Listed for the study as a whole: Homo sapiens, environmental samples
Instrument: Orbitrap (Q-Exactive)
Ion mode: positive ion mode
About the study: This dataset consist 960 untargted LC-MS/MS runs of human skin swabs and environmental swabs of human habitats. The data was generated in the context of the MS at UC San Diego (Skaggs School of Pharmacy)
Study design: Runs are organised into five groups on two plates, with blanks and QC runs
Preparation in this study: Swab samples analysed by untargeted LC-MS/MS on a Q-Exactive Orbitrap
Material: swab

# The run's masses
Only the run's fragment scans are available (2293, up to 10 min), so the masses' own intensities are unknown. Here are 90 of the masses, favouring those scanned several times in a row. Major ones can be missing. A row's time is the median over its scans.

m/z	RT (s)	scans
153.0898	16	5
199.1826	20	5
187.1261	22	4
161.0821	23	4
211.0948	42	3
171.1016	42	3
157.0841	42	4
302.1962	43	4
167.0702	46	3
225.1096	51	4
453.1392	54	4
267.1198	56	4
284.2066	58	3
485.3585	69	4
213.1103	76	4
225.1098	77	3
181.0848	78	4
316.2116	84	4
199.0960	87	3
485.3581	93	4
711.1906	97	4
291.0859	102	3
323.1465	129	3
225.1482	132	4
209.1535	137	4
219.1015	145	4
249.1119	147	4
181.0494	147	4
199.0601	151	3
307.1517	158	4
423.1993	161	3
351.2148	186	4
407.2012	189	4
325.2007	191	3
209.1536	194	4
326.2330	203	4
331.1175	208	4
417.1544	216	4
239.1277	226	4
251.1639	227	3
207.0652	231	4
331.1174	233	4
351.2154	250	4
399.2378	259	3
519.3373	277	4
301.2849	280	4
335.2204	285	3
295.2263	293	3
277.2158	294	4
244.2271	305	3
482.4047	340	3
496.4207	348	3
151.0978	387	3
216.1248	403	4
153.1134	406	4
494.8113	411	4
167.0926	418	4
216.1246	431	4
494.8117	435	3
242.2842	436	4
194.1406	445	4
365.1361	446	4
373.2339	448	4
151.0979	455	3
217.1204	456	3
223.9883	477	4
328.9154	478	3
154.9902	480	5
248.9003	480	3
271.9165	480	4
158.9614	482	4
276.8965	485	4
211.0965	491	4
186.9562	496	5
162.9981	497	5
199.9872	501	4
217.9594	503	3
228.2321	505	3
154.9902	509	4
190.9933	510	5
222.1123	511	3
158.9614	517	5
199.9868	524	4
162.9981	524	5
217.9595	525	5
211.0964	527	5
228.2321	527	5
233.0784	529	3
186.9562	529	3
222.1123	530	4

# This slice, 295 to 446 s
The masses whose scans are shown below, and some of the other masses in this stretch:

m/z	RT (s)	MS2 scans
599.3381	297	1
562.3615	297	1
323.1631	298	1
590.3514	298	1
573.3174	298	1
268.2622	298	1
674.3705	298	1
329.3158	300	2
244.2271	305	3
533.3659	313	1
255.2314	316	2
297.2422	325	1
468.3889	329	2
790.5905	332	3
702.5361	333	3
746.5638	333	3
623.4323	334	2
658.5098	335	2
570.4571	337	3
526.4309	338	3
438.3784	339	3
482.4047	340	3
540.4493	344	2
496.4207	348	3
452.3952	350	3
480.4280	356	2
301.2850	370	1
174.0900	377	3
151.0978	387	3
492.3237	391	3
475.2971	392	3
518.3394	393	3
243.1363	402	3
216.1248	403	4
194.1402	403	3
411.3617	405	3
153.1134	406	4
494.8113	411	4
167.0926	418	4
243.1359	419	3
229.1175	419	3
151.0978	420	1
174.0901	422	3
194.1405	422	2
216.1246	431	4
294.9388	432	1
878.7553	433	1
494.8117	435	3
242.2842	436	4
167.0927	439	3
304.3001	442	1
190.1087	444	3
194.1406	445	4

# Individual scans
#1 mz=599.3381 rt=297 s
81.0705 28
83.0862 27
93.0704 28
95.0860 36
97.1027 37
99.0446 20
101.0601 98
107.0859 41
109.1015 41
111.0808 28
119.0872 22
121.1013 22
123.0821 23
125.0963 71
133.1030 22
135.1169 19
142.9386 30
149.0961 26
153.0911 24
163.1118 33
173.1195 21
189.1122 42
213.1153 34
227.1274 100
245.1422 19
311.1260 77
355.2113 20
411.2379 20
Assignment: Low-mass fragments fit 163.1118 C11H15O+, 149.0961 C10H13O+, 135.1169 C10H15+, 111.0808 C7H11O+, 109.1015 C8H13+, 107.0859 C8H11+, 101.0601 C5H9O2+, 99.0446 C5H7O2+, 95.0860 C7H11+, 93.0704 C7H9+, 83.0862 C6H11+, 81.0705 C6H9+.

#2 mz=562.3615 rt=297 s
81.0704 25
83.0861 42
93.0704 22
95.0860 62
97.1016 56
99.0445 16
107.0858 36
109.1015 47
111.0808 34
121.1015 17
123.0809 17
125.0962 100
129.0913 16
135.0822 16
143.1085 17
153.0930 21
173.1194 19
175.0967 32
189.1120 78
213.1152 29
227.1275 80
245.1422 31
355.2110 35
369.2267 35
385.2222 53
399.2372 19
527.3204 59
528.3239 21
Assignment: Ion formula probably C28H52NO10+. Estimated probability 0.88.
Annotated peaks:
- 81.0704 = C6H9+
- 83.0861 = C6H11+
- 93.0704 = C7H9+
- 95.0860 = C7H11+
- 97.1016 = C7H13+
- 99.0445 = C5H7O2+
- 107.0858 = C8H11+
- 109.1015 = C8H13+
- 111.0808 = C7H11O+
- 129.0913 = C7H13O2+
- 173.1194 = C12H15N+•
- 175.0967 = C8H15O4+
- 189.1120 = C9H17O4+
- 213.1152 = C14H15NO+•
- 227.1275 = C12H19O4+
- 245.1422 = C15H19NO2+•
- 355.2110 = C19H31O6+
- 369.2267 = C20H33O6+
- 385.2222 = C20H33O7+
- 399.2372 = C21H35O7+
- 527.3204 = C28H47O9+ loss of H2O + NH3

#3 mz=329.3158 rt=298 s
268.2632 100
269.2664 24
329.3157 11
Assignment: [M+H]+ of C19H40N2O2; probably N,N-dimethyl-3-(tetradecanoylamino)propan-1-amine oxide, CCCCCCCCCCCCCC(=O)NCCC[N+](C)(C)[O-] or a near isomer. Estimated probability 0.72. Class: Fatty Acyls.
Annotated peaks:
- 268.2632 = C17H34NO+ loss of C2H7NO
- 329.3157 = C19H41N2O2+ (precursor)

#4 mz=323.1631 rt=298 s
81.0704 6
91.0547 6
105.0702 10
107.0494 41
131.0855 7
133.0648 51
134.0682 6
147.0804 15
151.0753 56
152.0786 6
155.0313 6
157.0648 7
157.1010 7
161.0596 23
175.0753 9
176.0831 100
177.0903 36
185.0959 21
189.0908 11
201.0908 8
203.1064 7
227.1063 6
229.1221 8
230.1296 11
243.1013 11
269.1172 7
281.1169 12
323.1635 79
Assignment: Precursor loses C3H6 to 281.1169. Tentative formulas, best first: C21H23O3+ 0.74; C16H24ClN4O+ 0.08. If C21H23O3+: fragments: 281.1169 C18H17O3+, 269.1172 C17H17O3+, 243.1013 C15H15O3+, 229.1221 C15H17O2+, 227.1063 C15H15O2+, 203.1064 C13H15O2+, 201.0908 C13H13O2+, 189.0908 C12H13O2+, 185.0959 C13H13O+, 177.0903 C11H13O2+, 175.0753 C11H11O2+, 161.0596 C10H9O2+, 157.1010 C12H13+, 157.0648 C11H9O+, 151.0753 C9H11O2+, 147.0804 C10H11O+, 133.0648 C9H9O+, 131.0855 C10H11+, 107.0494 C7H7O+, 105.0702 C8H9+, 91.0547 C7H7+, 81.0704 C6H9+.

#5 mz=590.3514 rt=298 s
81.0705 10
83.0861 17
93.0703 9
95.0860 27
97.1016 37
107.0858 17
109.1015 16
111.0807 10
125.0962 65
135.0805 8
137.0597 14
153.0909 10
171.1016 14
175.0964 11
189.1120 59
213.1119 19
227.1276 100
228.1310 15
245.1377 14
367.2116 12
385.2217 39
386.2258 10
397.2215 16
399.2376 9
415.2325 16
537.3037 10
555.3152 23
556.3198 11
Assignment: Ion formula probably C29H52NO11+.
Annotated peaks:
- 81.0705 = C6H9+
- 83.0861 = C6H11+
- 93.0703 = C7H9+
- 95.0860 = C7H11+
- 97.1016 = C7H13+
- 107.0858 = C8H11+
- 109.1015 = C8H13+
- 111.0807 = C7H11O+
- 137.0597 = C8H9O2+
- 153.0909 = C9H13O2+
- 171.1016 = C9H15O3+
- 175.0964 = C8H15O4+
- 189.1120 = C9H17O4+
- 213.1119 = C11H17O4+
- 227.1276 = C12H19O4+
- 245.1377 = C12H21O5+
- 367.2116 = C20H31O6+
- 385.2217 = C20H33O7+
- 397.2215 = C21H33O7+
- 399.2376 = C21H35O7+
- 415.2325 = C21H35O8+
- 555.3152 = C29H47O10+ loss of H2O + NH3

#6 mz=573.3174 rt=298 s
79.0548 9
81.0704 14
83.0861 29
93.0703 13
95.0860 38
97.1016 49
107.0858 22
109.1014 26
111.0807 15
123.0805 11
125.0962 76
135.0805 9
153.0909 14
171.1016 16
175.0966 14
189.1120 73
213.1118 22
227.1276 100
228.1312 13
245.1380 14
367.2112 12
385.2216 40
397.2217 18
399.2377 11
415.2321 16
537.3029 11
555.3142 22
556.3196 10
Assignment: Low-mass fragments fit 171.1016 C9H15O3+, 111.0807 C7H11O+, 109.1014 C8H13+, 107.0858 C8H11+, 97.1016 C7H13+, 95.0860 C7H11+, 93.0703 C7H9+, 83.0861 C6H11+, 81.0704 C6H9+, 79.0548 C6H7+. Tentative formulas, best first: C29H50O9P+ 0.17; C31H45N2O8+ 0.17.

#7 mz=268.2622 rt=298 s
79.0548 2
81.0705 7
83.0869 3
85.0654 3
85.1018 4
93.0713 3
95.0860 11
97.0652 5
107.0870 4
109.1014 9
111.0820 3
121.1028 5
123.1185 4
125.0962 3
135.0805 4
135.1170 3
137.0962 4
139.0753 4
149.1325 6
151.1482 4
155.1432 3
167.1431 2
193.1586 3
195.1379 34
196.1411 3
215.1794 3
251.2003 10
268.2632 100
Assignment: Low-mass fragments fit 167.1431 C11H19O+, 155.1432 C10H19O+, 151.1482 C11H19+, 109.1014 C8H13+, 97.0652 C6H9O+, 95.0860 C7H11+, 85.1018 C6H13+, 85.0654 C5H9O+, 81.0705 C6H9+.

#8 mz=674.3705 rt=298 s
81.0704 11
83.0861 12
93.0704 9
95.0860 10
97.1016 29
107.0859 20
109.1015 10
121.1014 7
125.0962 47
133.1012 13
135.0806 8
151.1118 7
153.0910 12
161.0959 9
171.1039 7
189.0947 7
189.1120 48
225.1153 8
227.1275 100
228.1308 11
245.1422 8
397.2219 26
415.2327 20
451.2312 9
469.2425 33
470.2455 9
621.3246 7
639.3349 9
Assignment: Low-mass fragments fit 151.1118 C10H15O+, 133.1012 C10H13+, 109.1015 C8H13+, 107.0859 C8H11+, 97.1016 C7H13+, 95.0860 C7H11+, 93.0704 C7H9+, 83.0861 C6H11+, 81.0704 C6H9+.

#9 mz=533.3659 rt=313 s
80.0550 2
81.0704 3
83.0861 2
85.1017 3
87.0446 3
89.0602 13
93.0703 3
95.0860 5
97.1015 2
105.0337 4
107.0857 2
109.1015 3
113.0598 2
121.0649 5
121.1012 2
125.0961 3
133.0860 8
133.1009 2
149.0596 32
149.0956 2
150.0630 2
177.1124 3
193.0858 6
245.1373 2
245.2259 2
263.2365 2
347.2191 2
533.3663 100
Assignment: Ion C26H54NaO9+, likely [M+Na]+ of C26H54O9; structure open. Estimated probability 0.91. Class: Organooxygen compounds. This ion alone may not settle the call.
Annotated peaks:
- 81.0704 = C6H9+
- 83.0861 = C6H11+
- 85.1017 = C6H13+
- 87.0446 = C4H7O2+
- 89.0602 = C4H9O2+
- 93.0703 = C7H9+
- 95.0860 = C7H11+
- 97.1015 = C7H13+
- 105.0337 = C7H5O+
- 107.0857 = C8H11+
- 109.1015 = C8H13+
- 113.0598 = C6H9O2+
- 121.0649 = C8H9O+
- 133.0860 = C6H13O3+
- 133.1009 = C10H13+
- 149.0596 = C9H9O2+
- 149.0956 = C10H13O+
- 177.1124 = C8H17O4+
- 193.0858 = C11H13O3+
- 245.1373 = C10H22NaO5+
- 245.2259 = C18H29+
- 263.2365 = C18H31O+
- 533.3663 = C26H54NaO9+ (precursor)

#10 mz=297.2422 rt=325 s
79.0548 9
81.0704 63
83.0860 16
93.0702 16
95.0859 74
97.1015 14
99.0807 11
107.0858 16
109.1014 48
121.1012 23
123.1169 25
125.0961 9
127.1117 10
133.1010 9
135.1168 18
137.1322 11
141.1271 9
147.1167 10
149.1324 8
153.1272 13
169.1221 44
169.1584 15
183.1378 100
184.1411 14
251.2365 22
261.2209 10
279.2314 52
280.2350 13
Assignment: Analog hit: FA 18:2 | [M+H-H2O]+ | delta +34.0055 | +H2O2. That gives C18H33O3+. Treat the relationship as a lead only.
Annotated peaks:
- 79.0548 = C6H7+
- 81.0704 = C6H9+
- 83.0860 = C6H11+
- 93.0702 = C7H9+
- 95.0859 = C7H11+
- 97.1015 = C7H13+
- 99.0807 = C6H11O+
- 107.0858 = C8H11+
- 109.1014 = C8H13+
- 123.1169 = C9H15+
- 127.1117 = C8H15O+
- 133.1010 = C10H13+
- 135.1168 = C10H15+
- 137.1322 = C10H17+
- 141.1271 = C9H17O+
- 147.1167 = C11H15+
- 149.1324 = C11H17+
- 169.1221 = C10H17O2+
- 183.1378 = C11H19O2+
- 279.2314 = C18H31O2+ loss of H2O

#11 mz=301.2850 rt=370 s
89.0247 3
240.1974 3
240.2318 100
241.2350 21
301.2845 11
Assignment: Ion C17H37N2O2+, likely [M+H]+ of C17H36N2O2; structure open. Estimated probability 0.97.
Candidates for C17H36N2O2 [M+H]+, with the chance of each:
- lauramidopropyl dimethylamine oxide, CCCCCCCCCCCC(=O)NCCC[N+](C)(C)[O-] 0.35
- N-[3-(2-hydroxyethylamino)propyl]dodecanamide, CCCCCCCCCCCC(=O)NCCCNCCO 0.05
- not listed 0.60
Annotated peaks:
- 240.2318 = C15H30NO+ loss of C2H7NO
- 301.2845 = C17H37N2O2+ (precursor)

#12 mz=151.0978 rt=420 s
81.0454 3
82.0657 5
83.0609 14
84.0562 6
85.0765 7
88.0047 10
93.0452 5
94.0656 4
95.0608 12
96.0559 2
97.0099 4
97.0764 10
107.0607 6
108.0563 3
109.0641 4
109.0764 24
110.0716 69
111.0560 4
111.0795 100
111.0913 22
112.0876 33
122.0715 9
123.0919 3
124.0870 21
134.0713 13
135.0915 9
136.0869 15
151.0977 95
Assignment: Ion formula C7H11N4+; adduct and structure open. Estimated probability 0.99.
Annotated peaks:
- 82.0657 = C5H8N+ loss of C2H3N3
- 83.0609 = C4H7N2+ loss of C3H4N2
- 84.0562 = C3H6N3+ loss of C4H5N
- 85.0765 = C4H9N2+ loss of C3H2N2
- 93.0452 = C5H5N2+ loss of C2H6N2
- 94.0656 = C6H8N+ loss of CH3N3
- 95.0608 = C5H7N2+ loss of C2H4N2
- 97.0764 = C5H9N2+ loss of C2H2N2
- 107.0607 = C6H7N2+ loss of CH4N2
- 109.0764 = C6H9N2+ loss of CH2N2
- 110.0716 = C5H8N3+ loss of C2H3N
- 111.0913 = C6H11N2+ loss of CN2
- 112.0876 = C5H10N3+ loss of C2HN
- 122.0715 = C6H8N3+ loss of CH3N
- 124.0870 = C6H10N3+ loss of HCN
- 134.0713 = C7H8N3+ loss of NH3
- 151.0977 = C7H11N4+ (precursor)

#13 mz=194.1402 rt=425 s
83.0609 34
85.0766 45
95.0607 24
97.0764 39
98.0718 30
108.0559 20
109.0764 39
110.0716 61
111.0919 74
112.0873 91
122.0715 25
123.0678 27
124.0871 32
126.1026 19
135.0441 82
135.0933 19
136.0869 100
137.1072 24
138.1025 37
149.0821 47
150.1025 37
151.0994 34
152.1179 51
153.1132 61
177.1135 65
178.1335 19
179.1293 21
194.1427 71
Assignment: Ion formula C9H16N5+; adduct and structure open. Estimated probability 0.99.
Annotated peaks:
- 83.0609 = C4H7N2+
- 85.0766 = C4H9N2+
- 95.0607 = C5H7N2+ loss of C4H9N3
- 97.0764 = C5H9N2+ loss of C4H7N3
- 98.0718 = C4H8N3+ loss of C5H8N2
- 108.0559 = C5H6N3+ loss of C4H10N2
- 109.0764 = C6H9N2+ loss of C3H7N3
- 110.0716 = C5H8N3+ loss of C4H8N2
- 111.0919 = C6H11N2+ loss of C3H5N3
- 112.0873 = C5H10N3+ loss of C4H6N2
- 122.0715 = C6H8N3+ loss of C3H8N2
- 124.0871 = C6H10N3+ loss of C3H6N2
- 126.1026 = C6H12N3+ loss of C3H4N2
- 136.0869 = C7H10N3+ loss of C2H6N2
- 137.1072 = C8H13N2+ loss of CH3N3
- 138.1025 = C7H12N3+ loss of C2H4N2
- 149.0821 = C7H9N4+ loss of C2H7N
- 150.1025 = C8H12N3+ loss of CH4N2
- 152.1179 = C8H14N3+ loss of CH2N2
- 153.1132 = C7H13N4+ loss of C2H3N

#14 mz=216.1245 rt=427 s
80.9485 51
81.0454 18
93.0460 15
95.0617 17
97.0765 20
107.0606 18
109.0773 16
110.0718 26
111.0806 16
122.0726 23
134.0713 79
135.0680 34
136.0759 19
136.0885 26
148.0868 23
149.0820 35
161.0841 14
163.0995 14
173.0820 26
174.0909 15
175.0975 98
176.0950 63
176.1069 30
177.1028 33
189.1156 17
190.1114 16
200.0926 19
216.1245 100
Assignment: Ion formula C11H14N5+; adduct and structure open. This scan alone may not settle the call.

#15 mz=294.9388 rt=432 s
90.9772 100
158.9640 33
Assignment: Reads as salt cluster ion. Estimated probability 0.80.

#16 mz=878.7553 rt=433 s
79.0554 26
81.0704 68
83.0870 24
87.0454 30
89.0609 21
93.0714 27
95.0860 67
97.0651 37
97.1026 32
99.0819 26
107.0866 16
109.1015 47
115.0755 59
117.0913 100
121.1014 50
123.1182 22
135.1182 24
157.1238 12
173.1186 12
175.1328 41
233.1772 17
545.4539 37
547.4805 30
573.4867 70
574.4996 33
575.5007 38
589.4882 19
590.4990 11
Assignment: Low-mass fragments fit 117.0913 C6H13O2+, 115.0755 C6H11O2+, 109.1015 C8H13+, 97.0651 C6H9O+, 95.0860 C7H11+, 81.0704 C6H9+.

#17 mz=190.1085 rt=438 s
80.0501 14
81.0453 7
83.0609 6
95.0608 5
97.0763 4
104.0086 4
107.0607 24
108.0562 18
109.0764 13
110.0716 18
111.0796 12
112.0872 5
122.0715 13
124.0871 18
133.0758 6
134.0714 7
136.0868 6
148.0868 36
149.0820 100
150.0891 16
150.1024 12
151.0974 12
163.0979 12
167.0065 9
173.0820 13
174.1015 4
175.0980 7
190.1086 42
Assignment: Ion formula C9H12N5+; adduct and structure open. Estimated probability 0.97.
Annotated peaks:
- 80.0501 = C5H6N+
- 81.0453 = C4H5N2+
- 83.0609 = C4H7N2+
- 95.0608 = C5H7N2+ loss of C4H5N3
- 107.0607 = C6H7N2+ loss of C3H5N3
- 108.0562 = C5H6N3+ loss of C4H6N2
- 109.0764 = C6H9N2+ loss of C3H3N3
- 110.0716 = C5H8N3+ loss of C4H4N2
- 112.0872 = C5H10N3+ loss of C4H2N2
- 122.0715 = C6H8N3+ loss of C3H4N2
- 124.0871 = C6H10N3+ loss of C3H2N2
- 133.0758 = C8H9N2+ loss of CH3N3
- 134.0714 = C7H8N3+ loss of C2H4N2
- 136.0868 = C7H10N3+ loss of C2H2N2
- 148.0868 = C8H10N3+ loss of CH2N2
- 149.0820 = C7H9N4+ loss of C2H3N
- 150.1024 = C8H12N3+ loss of CN2
- 151.0974 = C7H11N4+ loss of C2HN
- 163.0979 = C8H11N4+ loss of HCN
- 173.0820 = C9H9N4+ loss of NH3
- 190.1086 = C9H12N5+ (precursor)

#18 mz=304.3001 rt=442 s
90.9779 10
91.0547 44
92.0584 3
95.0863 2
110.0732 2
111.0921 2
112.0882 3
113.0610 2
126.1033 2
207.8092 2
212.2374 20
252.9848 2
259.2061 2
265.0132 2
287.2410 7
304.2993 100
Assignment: Ion C21H38N+, likely [M]+ of C21H38N; structure open. Estimated probability 0.84. Class: Benzene and substituted derivatives. This scan alone may not settle the call.
Annotated peaks:
- 91.0547 = C7H7+
- 95.0863 = C7H11+
- 212.2374 = C14H30N+ loss of C7H8
- 304.2993 = C21H38N+ (precursor)

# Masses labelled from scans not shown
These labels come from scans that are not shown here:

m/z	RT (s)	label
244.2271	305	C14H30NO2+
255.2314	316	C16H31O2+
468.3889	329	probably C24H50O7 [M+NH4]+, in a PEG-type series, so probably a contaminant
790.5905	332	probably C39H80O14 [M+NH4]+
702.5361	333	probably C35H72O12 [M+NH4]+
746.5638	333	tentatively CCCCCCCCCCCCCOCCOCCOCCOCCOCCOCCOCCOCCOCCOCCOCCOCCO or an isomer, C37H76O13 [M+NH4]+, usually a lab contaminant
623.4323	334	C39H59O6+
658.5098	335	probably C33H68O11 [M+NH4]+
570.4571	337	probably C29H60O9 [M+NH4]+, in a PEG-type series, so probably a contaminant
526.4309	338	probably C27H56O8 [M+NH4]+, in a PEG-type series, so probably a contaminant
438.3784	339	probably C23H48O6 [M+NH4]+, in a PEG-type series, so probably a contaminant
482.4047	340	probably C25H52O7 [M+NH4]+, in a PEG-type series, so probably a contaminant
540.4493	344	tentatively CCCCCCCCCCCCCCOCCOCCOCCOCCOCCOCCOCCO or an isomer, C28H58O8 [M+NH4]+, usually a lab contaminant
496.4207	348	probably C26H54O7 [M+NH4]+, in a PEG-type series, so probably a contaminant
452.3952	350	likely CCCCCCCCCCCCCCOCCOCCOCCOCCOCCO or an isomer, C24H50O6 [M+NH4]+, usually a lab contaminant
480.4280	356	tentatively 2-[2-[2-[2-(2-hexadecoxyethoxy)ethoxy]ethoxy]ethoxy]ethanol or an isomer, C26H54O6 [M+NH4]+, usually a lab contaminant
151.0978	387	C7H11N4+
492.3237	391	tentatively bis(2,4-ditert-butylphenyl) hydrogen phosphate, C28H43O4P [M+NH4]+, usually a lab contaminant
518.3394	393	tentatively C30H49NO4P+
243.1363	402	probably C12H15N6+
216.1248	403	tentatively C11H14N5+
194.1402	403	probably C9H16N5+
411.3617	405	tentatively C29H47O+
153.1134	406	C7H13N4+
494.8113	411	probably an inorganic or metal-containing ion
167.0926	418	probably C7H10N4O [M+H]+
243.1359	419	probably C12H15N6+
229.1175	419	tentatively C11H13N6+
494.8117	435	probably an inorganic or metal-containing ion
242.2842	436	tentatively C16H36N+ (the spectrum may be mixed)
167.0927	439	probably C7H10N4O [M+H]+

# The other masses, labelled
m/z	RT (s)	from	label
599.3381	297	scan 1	unknown
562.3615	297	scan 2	tentatively C28H52NO10+
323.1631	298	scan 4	unknown
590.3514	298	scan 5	tentatively C29H52NO11+
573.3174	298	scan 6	unknown
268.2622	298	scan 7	unknown
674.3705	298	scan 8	unknown
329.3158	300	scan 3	likely N,N-dimethyl-3-(tetradecanoylamino)propan-1-amine oxide or an isomer, C19H40N2O2 [M+H]+, usually a lab contaminant
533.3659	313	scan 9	probably C26H54O9 [M+Na]+
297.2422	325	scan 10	C18H33O3+
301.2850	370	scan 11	probably C17H36N2O2 [M+H]+
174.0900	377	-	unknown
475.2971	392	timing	probably [M+H]+ of the molecule that gives 492.3237 (C28H43O4P), usually a lab contaminant
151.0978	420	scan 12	C7H11N4+
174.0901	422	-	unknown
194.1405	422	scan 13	C9H16N5+
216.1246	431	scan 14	probably C11H14N5+
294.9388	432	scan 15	probably a salt cluster ion
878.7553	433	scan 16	unknown
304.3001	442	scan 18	probably C21H38N [M]+
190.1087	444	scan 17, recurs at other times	C9H12N5+ (perhaps background, or a peak's tail)
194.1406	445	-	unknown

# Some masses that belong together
- At 391 s, 2 masses probably come from one molecule, tentatively bis(2,4-ditert-butylphenyl) hydrogen phosphate (C28H43O4P), usually a lab contaminant: 492.3237 [M+NH4]+ and 475.2971 [M+H]+.